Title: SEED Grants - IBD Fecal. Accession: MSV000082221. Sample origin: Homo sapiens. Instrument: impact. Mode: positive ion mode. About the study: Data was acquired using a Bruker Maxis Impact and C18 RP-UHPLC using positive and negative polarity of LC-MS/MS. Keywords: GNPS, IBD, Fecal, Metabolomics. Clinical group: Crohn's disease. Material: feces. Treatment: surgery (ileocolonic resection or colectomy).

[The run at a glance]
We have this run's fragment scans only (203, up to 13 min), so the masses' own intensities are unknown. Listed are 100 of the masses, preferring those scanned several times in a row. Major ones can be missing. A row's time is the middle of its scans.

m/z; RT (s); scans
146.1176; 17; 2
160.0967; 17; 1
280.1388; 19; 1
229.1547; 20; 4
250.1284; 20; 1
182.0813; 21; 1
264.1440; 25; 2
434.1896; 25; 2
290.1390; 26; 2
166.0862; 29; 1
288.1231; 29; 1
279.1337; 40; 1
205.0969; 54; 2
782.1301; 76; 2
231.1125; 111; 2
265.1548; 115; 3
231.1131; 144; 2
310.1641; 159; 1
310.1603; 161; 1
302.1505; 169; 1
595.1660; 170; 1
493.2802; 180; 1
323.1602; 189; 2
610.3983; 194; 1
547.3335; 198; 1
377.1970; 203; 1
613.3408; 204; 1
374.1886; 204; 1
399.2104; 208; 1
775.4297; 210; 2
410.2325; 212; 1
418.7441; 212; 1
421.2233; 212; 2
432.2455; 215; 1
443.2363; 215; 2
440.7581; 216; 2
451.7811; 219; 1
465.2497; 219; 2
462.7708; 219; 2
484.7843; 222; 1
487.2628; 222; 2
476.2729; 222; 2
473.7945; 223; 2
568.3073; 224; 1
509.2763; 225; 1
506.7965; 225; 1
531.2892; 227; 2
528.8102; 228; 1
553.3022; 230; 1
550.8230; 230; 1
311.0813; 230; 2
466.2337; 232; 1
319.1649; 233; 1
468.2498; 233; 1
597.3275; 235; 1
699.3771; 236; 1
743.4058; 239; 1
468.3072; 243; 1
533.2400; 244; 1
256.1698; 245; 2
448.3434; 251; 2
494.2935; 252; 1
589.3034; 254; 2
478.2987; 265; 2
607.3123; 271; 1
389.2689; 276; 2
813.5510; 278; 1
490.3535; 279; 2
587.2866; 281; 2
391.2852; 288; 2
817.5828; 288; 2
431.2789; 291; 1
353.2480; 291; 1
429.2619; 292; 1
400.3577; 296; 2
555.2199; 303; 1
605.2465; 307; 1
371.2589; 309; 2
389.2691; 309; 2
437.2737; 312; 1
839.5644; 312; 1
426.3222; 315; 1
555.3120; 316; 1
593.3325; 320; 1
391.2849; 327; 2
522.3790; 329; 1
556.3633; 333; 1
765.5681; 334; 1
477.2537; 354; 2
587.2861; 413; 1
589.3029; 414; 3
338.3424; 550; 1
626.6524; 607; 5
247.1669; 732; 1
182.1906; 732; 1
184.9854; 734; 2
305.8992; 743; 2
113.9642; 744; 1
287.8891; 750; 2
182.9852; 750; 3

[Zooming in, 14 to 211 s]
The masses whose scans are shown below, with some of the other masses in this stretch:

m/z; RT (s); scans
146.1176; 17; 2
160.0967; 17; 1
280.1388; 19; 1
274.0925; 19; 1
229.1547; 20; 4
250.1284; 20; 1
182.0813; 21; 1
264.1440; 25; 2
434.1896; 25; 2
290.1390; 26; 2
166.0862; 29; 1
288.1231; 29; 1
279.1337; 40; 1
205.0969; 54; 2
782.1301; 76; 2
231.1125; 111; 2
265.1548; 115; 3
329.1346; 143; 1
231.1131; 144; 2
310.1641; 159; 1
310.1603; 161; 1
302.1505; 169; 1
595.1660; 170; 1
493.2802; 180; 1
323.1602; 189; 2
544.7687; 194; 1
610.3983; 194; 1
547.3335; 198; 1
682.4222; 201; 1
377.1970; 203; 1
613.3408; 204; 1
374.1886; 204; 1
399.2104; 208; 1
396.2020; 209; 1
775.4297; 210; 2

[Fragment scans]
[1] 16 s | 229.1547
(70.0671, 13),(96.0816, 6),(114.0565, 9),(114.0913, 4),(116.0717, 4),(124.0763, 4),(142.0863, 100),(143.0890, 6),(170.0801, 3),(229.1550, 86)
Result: Tentatively Tmap, CC(C(=O)N1CCCC1C(=O)[O-])[N+](C)(C)C (C11H21N2O3, [M]+).
Peak assignments: 96.0816 = C6H10N+; 114.0913 = C6H12NO+; 116.0717 = C5H10NO2+; 142.0863 = C7H12NO2+ loss of C4H9NO; 229.1550 = precursor
Structure candidates, most likely first: Tmap, CC(C(=O)N1CCCC1C(=O)[O-])[N+](C)(C)C as [M]+ (0.69); C[N+](C)(C)CCC(=O)N1CCCC1C(=O)O as [M]+ (in silico) (0.03); something else (0.28)

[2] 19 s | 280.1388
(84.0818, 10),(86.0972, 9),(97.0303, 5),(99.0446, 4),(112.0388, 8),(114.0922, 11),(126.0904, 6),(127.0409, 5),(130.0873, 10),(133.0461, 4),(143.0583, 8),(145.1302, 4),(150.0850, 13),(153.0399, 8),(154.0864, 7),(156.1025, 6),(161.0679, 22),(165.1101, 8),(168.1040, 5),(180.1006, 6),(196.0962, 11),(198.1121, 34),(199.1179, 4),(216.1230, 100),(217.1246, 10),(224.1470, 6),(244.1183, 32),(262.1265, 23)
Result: C11H22NO7+; most likely C11H21NO7 as [M+H]+. No structure assigned. Class: Carboxylic acids and derivatives.
Peak assignments: 84.0818 = C5H10N+; 86.0972 = C5H12N+; 99.0446 = C5H7O2+; 112.0388 = C5H6NO2+; 114.0922 = C6H12NO+; 126.0904 = C7H12NO+; 130.0873 = C6H12NO2+; 153.0399 = C4H9O6+; 154.0864 = C8H12NO2+; 156.1025 = C8H14NO2+; 196.0962 = C10H14NO3+; 198.1121 = C10H16NO3+; 216.1230 = C10H18NO4+ loss of CH2O2 + H2O; 244.1183 = C11H18NO5+ loss of 2 H2O
Structure candidates for C11H21NO7 [M+H]+, most likely first: CC(C)C(NCC(=O)C(O)C(O)C(O)CO)C(=O)O (0.22); N-(1-Deoxy-1-fructosyl)valine, CC(C)C(NCC1(O)OC(CO)C(O)C1O)C(=O)O (0.20); N-(1-deoxy-fructopyranos-1-yl)-valine betaine, CC(C)C(NCC1(O)OCC(O)C(O)C1O)C(=O)O (0.19); CC(C)C(NC(C=O)C(O)C(O)C(O)CO)C(=O)O (0.08); something else (0.31)

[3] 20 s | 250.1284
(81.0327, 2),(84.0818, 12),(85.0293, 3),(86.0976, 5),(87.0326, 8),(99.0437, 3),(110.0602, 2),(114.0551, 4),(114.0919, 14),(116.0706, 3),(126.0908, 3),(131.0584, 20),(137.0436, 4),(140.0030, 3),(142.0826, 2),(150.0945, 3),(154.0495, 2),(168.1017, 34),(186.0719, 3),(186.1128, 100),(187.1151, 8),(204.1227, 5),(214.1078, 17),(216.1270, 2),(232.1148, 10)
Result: C10H20NO6+; most likely C10H19NO6 as [M+H]+. No structure assigned. Class: Carboxylic acids and derivatives.
Peak assignments: 84.0818 = C5H10N+; 114.0551 = C5H8NO2+; 114.0919 = C6H12NO+; 168.1017 = C9H14NO2+; 186.1128 = C9H16NO3+ loss of CH2O2 + H2O; 204.1227 = C9H18NO4+ loss of CH2O2; 214.1078 = C10H16NO4+ loss of 2 H2O
Structure candidates for C10H19NO6 [M+H]+, most likely first: CC(C)C(NCC(=O)C(O)C(O)CO)C(=O)O (0.30); O=C(O)CCCCNCC1(O)OCC(O)C1O (0.08); something else (0.62)

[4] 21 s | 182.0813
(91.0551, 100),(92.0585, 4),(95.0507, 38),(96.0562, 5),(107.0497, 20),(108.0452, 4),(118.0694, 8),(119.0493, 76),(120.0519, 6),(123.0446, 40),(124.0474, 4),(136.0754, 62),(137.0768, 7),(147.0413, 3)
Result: [M+H]+ of Tyrosine (C9H11NO3); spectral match. NC(Cc1ccc(O)cc1)C(=O)O. Belongs to Organic acids and derivatives > Carboxylic acids and derivatives.
Peak assignments: 91.0551 = C7H7+ benzyl/tropylium; 107.0497 = C7H7O+ hydroxybenzyl; 119.0493 = C8H7O+ loss of CH5NO2; 123.0446 = C7H7O2+ loss of C2H5NO; 136.0754 = C8H10NO+ tyrosine immonium

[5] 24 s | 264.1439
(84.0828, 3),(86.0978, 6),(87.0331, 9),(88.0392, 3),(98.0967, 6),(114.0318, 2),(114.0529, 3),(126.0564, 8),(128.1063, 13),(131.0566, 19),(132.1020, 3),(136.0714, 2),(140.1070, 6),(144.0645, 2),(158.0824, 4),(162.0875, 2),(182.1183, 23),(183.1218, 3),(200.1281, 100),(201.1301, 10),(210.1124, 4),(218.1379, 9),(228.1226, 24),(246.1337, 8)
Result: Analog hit: a known compound | CC(C)(C)C(N)C(=O)OCC(=O)C(O)C(O)C(O)CO | [M+H]+ | delta -30.0106 | -CH2O. Likely C11H21NO6, observed as [M+H]+. The link is tentative.
Peak assignments: 98.0967 = C6H12N+; 128.1063 = C7H14NO+; 132.1020 = C6H14NO2+; 140.1070 = C8H14NO+; 182.1183 = C10H16NO2+; 200.1281 = C10H18NO3+ loss of CH2O2 + H2O; 210.1124 = C11H16NO3+ loss of 3 H2O; 218.1379 = C10H20NO4+ loss of CH2O2; 228.1226 = C11H18NO4+ loss of 2 H2O; 246.1337 = C11H20NO5+ loss of H2O

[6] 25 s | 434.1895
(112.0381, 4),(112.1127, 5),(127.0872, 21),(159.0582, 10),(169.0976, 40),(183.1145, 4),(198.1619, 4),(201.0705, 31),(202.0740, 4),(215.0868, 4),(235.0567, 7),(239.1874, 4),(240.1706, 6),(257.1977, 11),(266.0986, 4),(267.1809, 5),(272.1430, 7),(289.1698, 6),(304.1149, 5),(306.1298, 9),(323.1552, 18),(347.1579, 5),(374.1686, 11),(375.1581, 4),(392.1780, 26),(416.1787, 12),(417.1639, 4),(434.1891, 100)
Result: C17H32N5O4S2+; most likely C17H31N5O4S2 as [M+H]+. No structure assigned. This scan alone may not settle the call.
Peak assignments: 112.1127 = C7H14N+; 127.0872 = C6H11N2O+; 159.0582 = C6H11N2OS+; 169.0976 = C8H13N2O2+; 239.1874 = C12H23N4O+; 240.1706 = C12H22N3O2+; 257.1977 = C12H25N4O2+; 266.0986 = C9H20N3O2S2+; 267.1809 = C13H23N4O2+; 272.1430 = C12H22N3O2S+; 289.1698 = C12H25N4O2S+; 304.1149 = C12H22N3O2S2+; 306.1298 = C12H24N3O2S2+; 323.1552 = C15H23N4O2S+; 347.1579 = C14H27N4O2S2+ loss of C3H5NO2; 374.1686 = C15H28N5O2S2+ loss of C2H4O2; 392.1780 = C15H30N5O3S2+ loss of C2H2O; 416.1787 = C17H30N5O3S2+ loss of H2O; 417.1639 = C17H29N4O4S2+ loss of NH3; 434.1891 = precursor

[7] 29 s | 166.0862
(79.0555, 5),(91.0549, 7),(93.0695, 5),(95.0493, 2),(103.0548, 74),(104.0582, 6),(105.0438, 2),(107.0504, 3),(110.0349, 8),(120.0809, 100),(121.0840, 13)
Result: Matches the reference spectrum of Phenylalanine. Formula C9H11NO2, ion [M+H]+, structure NC(Cc1ccccc1)C(=O)O.
Peak assignments: 91.0549 = C7H7+ benzyl/tropylium; 93.0695 = C7H9+ (*Cc1ccccc1); 95.0493 = C6H7O+ loss of C3H5NO; 103.0548 = C8H7+ loss of CH5NO2; 120.0809 = C8H10N+ phenylalanine immonium

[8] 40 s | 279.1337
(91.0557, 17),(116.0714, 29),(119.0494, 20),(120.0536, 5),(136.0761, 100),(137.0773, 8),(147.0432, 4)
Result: C14H18N2O4, seen as [M+H]+. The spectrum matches tyrosyl-proline, NC(Cc1ccc(O)cc1)C(=O)N1CCCC1C(=O)O (MSI level 2).
Peak assignments: 116.0714 = C5H10NO2+ (*N1CCCC1C(=O)O); 119.0494 = C8H7O+; 136.0761 = C8H10NO+ tyrosine immonium

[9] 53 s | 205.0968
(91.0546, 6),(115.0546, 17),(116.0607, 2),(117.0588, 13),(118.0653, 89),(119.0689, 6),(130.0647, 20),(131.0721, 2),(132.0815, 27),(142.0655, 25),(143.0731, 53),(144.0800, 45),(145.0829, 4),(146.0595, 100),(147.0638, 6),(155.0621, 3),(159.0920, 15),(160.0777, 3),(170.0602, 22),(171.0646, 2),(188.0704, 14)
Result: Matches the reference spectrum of Tryptophan. Formula C11H12N2O2, ion [M+H]+, structure NC(Cc1c[nH]c2ccccc12)C(=O)O. (Indoles and derivatives).
Peak assignments: 91.0546 = C7H7+; 115.0546 = C9H7+ loss of C2H6N2O2; 118.0653 = C8H8N+ (*c1c[nH]c2ccccc12); 130.0647 = C9H8N+ indolylmethyl (quinolinium); 132.0815 = C9H10N+ (*Cc1c[nH]c2ccccc12); 142.0655 = C10H8N+ loss of CH5NO2; 143.0731 = C10H9N+•; 144.0800 = C10H10N+ loss of CH3NO2; 146.0595 = C9H8NO+ loss of C2H5NO; 159.0920 = C10H11N2+ tryptophan immonium; 170.0602 = C11H8NO+ loss of H2O + NH3; 188.0704 = C11H10NO2+ loss of NH3

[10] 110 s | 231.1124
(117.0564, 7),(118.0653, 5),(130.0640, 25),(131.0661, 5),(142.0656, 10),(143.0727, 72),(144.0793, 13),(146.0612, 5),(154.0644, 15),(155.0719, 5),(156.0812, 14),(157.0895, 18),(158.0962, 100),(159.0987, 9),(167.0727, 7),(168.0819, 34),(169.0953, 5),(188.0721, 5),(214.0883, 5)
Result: [M+H]+, C13H14N2O2, CC1NC(C(=O)O)Cc2c1[nH]c1ccccc21, Tetrahydroharman-3-carboxylic acid [level 2].
Peak assignments: 118.0653 = C8H8N+; 142.0656 = C10H8N+ loss of C3H7NO2; 143.0727 = C10H9N+•; 154.0644 = C11H8N+ loss of C2H7NO2; 156.0812 = C11H10N+ loss of C2H5NO2; 157.0895 = C11H11N+•; 158.0962 = C11H12N+ loss of C2H3NO2; 168.0819 = C12H10N+ loss of CH5NO2

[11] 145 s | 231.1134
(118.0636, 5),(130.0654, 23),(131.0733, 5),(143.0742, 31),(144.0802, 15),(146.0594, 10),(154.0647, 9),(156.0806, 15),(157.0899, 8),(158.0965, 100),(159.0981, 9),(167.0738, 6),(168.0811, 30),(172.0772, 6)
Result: Neutral formula C13H14N2O2 ([M+H]+); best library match Tetrahydroharman-3-carboxylic acid, SMILES CC1NC(C(=O)O)Cc2c1[nH]c1ccccc21. No standard was run, so an isomer is possible.
Peak assignments: 130.0654 = C9H8N+ indolylmethyl (quinolinium); 146.0594 = C9H8NO+ loss of C4H7NO; 154.0647 = C11H8N+ loss of C2H7NO2; 156.0806 = C11H10N+ loss of C2H5NO2; 158.0965 = C11H12N+ loss of C2H3NO2; 168.0811 = C12H10N+ loss of CH5NO2

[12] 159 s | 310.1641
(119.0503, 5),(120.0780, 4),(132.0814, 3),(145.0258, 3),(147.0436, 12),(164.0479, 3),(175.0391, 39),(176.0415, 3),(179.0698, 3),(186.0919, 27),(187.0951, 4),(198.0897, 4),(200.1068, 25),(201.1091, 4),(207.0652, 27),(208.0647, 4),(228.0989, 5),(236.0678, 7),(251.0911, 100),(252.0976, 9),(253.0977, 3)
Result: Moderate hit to Sinapine, COc1cc(C=CC(=O)OCC[N+](C)(C)C)cc(OC)c1O; C16H24NO5 as [M]+. The formula is firmer than the structure. Class: Phenylpropanoids and polyketides > Cinnamic acids and derivatives.
Peak assignments: 147.0436 = C9H7O2+; 179.0698 = C10H11O3+; 207.0652 = C11H11O4+; 251.0911 = C13H15O5+ loss of C3H9N

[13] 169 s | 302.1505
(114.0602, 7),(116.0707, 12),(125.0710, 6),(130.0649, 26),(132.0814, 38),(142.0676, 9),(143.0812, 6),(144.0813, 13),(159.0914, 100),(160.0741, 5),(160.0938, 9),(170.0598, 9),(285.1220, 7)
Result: [M+H]+ of C16H19N3O3; probably trp-pro, NC(Cc1c[nH]c2ccccc12)C(=O)N1CCCC1C(=O)O or a near isomer. Class: Carboxylic acids and derivatives.
Peak assignments: 116.0707 = C5H10NO2+; 125.0710 = C6H9N2O+; 130.0649 = C9H8N+; 132.0814 = C9H10N+; 143.0812 = C6H11N2O2+; 144.0813 = C10H10N+; 159.0914 = C10H11N2+; 170.0598 = C11H8NO+; 285.1220 = C16H17N2O3+ loss of NH3

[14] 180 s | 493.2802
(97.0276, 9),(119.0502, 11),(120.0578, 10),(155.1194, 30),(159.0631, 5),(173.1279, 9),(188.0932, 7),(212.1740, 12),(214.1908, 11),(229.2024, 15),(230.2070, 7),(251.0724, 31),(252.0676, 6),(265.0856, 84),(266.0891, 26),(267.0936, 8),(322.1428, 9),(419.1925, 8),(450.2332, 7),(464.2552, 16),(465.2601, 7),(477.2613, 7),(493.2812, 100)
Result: [M+H]+ of C28H36N4O4; a weak lead is O=C1C2c3cc(ccc3OC2c2ccc(O)cc2)C2CC(O)=NCCCN1CCCCNCCCN2 or something close to it.
Peak assignments: 97.0276 = C5H5O2+; 119.0502 = C8H7O+; 120.0578 = C8H8O+•; 173.1279 = C8H17N2O2+; 214.1908 = C11H24N3O+; 229.2024 = C11H25N4O+; 265.0856 = C17H13O3+; 464.2552 = C27H34N3O4+ loss of CH3N; 493.2812 = precursor
Structure candidates for C28H36N4O4 [M+H]+, most likely first: O=C1C2c3cc(ccc3OC2c2ccc(O)cc2)C2CC(O)=NCCCN1CCCCNCCCN2 (0.35); O=C1CC2NCCCNCCCCN(CCCN1)C(=O)C=Cc1ccc(O)c(c1)Oc1ccc2cc1 (0.12); O=C1CC2NCCCNCCCCN(CCCN1)C(=O)C1c3c(cccc32)OC1c1ccc(O)cc1 (0.11); O=C1CC2NCCCCNCCCN(CCCN1)C(=O)C1c3cc2ccc3OC1c1ccc(O)cc1 (0.06); something else (0.36)

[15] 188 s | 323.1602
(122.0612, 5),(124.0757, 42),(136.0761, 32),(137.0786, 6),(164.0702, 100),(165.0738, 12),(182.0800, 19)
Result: Ion formula probably C16H23N2O5+.
Peak assignments: 124.0757 = C7H10NO+; 136.0761 = C8H10NO+; 164.0702 = C9H10NO2+

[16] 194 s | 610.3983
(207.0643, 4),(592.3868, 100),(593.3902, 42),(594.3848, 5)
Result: Ion formula probably C33H56NO9+. This scan alone may not settle the call.
Peak assignments: 207.0643 = C11H11O4+; 592.3868 = C33H54NO8+ loss of H2O

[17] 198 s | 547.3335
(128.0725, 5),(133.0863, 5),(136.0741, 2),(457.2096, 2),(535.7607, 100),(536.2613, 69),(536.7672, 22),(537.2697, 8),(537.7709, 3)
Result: The ion is C24H51O13+. This scan alone may not settle the call. Much of the strong signal is not assigned to this ion.

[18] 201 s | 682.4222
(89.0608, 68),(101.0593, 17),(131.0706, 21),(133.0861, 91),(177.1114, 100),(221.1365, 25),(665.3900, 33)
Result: C29H64NO16+; most likely C29H60O16 as [M+NH4]+. No structure assigned.
Peak assignments: 101.0593 = C5H9O2+; 131.0706 = C6H11O3+; 133.0861 = C6H13O3+; 177.1114 = C8H17O4+
Structure candidates for C29H60O16 [M+NH4]+, most likely first: OCCOCCOCCOCCOCCOCCOCCOCC(O)COCCOCCOCCOCCOCCOCCO (in silico) (0.09); COC(O)COCCOCCOCCOCCOCCOCCOCCOCCOCCOCCOCCOCCOCCO (0.05); OCCOCCOCCOCCOCCOCCOCC(O)CC(O)COCCOCCOCCOCCOCCOCCO (in silico) (0.03); something else (0.83)

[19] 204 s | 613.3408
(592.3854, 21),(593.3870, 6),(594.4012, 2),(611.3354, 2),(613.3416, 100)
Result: Ion formula probably C26H54NaO14+. This ion alone may not settle the call.

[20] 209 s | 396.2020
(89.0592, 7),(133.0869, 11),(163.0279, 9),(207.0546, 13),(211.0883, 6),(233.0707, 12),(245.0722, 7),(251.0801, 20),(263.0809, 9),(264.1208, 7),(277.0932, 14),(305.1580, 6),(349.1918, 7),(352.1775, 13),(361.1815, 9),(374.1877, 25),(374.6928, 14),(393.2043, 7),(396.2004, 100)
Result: Small ions: 133.0869 C6H13O3+, 89.0592 C4H9O2+. Possible markers: 133.0869 (polyethylene glycol unit), 89.0592 (polyethylene glycol unit).

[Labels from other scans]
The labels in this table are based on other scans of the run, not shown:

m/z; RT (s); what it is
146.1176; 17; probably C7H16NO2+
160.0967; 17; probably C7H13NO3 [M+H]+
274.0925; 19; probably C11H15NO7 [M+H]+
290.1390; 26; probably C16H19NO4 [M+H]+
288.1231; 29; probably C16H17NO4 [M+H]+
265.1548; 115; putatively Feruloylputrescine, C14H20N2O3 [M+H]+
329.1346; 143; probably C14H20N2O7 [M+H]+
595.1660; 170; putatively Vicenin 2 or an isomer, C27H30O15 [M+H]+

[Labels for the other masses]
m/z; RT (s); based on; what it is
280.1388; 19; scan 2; probably C11H21NO7 [M+H]+
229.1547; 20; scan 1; tentatively Tmap, C11H21N2O3 [M]+
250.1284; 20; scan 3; probably C10H19NO6 [M+H]+
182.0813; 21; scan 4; putatively Tyrosine, C9H11NO3 [M+H]+
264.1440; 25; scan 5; probably C11H21NO6 [M+H]+
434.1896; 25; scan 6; probably C17H31N5O4S2 [M+H]+
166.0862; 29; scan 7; putatively Phenylalanine, C9H11NO2 [M+H]+
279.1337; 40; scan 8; putatively tyrosyl-proline, C14H18N2O4 [M+H]+
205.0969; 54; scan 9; putatively Tryptophan, C11H12N2O2 [M+H]+
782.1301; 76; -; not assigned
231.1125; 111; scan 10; putatively Tetrahydroharman-3-carboxylic acid, C13H14N2O2 [M+H]+
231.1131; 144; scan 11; putatively Tetrahydroharman-3-carboxylic acid, C13H14N2O2 [M+H]+
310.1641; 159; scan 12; tentatively Sinapine or an isomer, C16H24NO5 [M]+
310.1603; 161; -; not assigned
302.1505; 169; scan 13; likely trp-pro or an isomer, C16H19N3O3 [M+H]+
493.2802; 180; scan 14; tentatively O=C1C2c3cc(ccc3OC2c2ccc(O)cc2)C2CC(O)=NCCCN1CCCCNCCCN2 or an isomer, C28H36N4O4 [M+H]+
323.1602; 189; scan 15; tentatively C16H23N2O5+
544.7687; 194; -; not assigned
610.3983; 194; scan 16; tentatively C33H56NO9+
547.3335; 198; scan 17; probably C24H51O13+ (the spectrum may be mixed)
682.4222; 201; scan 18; probably C29H60O16 [M+NH4]+
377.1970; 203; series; probably a PEG-type polymer or detergent, in a series 44.026 Da apart in neutral mass
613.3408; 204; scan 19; tentatively C26H54NaO14+
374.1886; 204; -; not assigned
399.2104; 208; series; probably a PEG-type polymer or detergent, in a series 44.026 Da apart in neutral mass
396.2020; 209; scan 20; not assigned
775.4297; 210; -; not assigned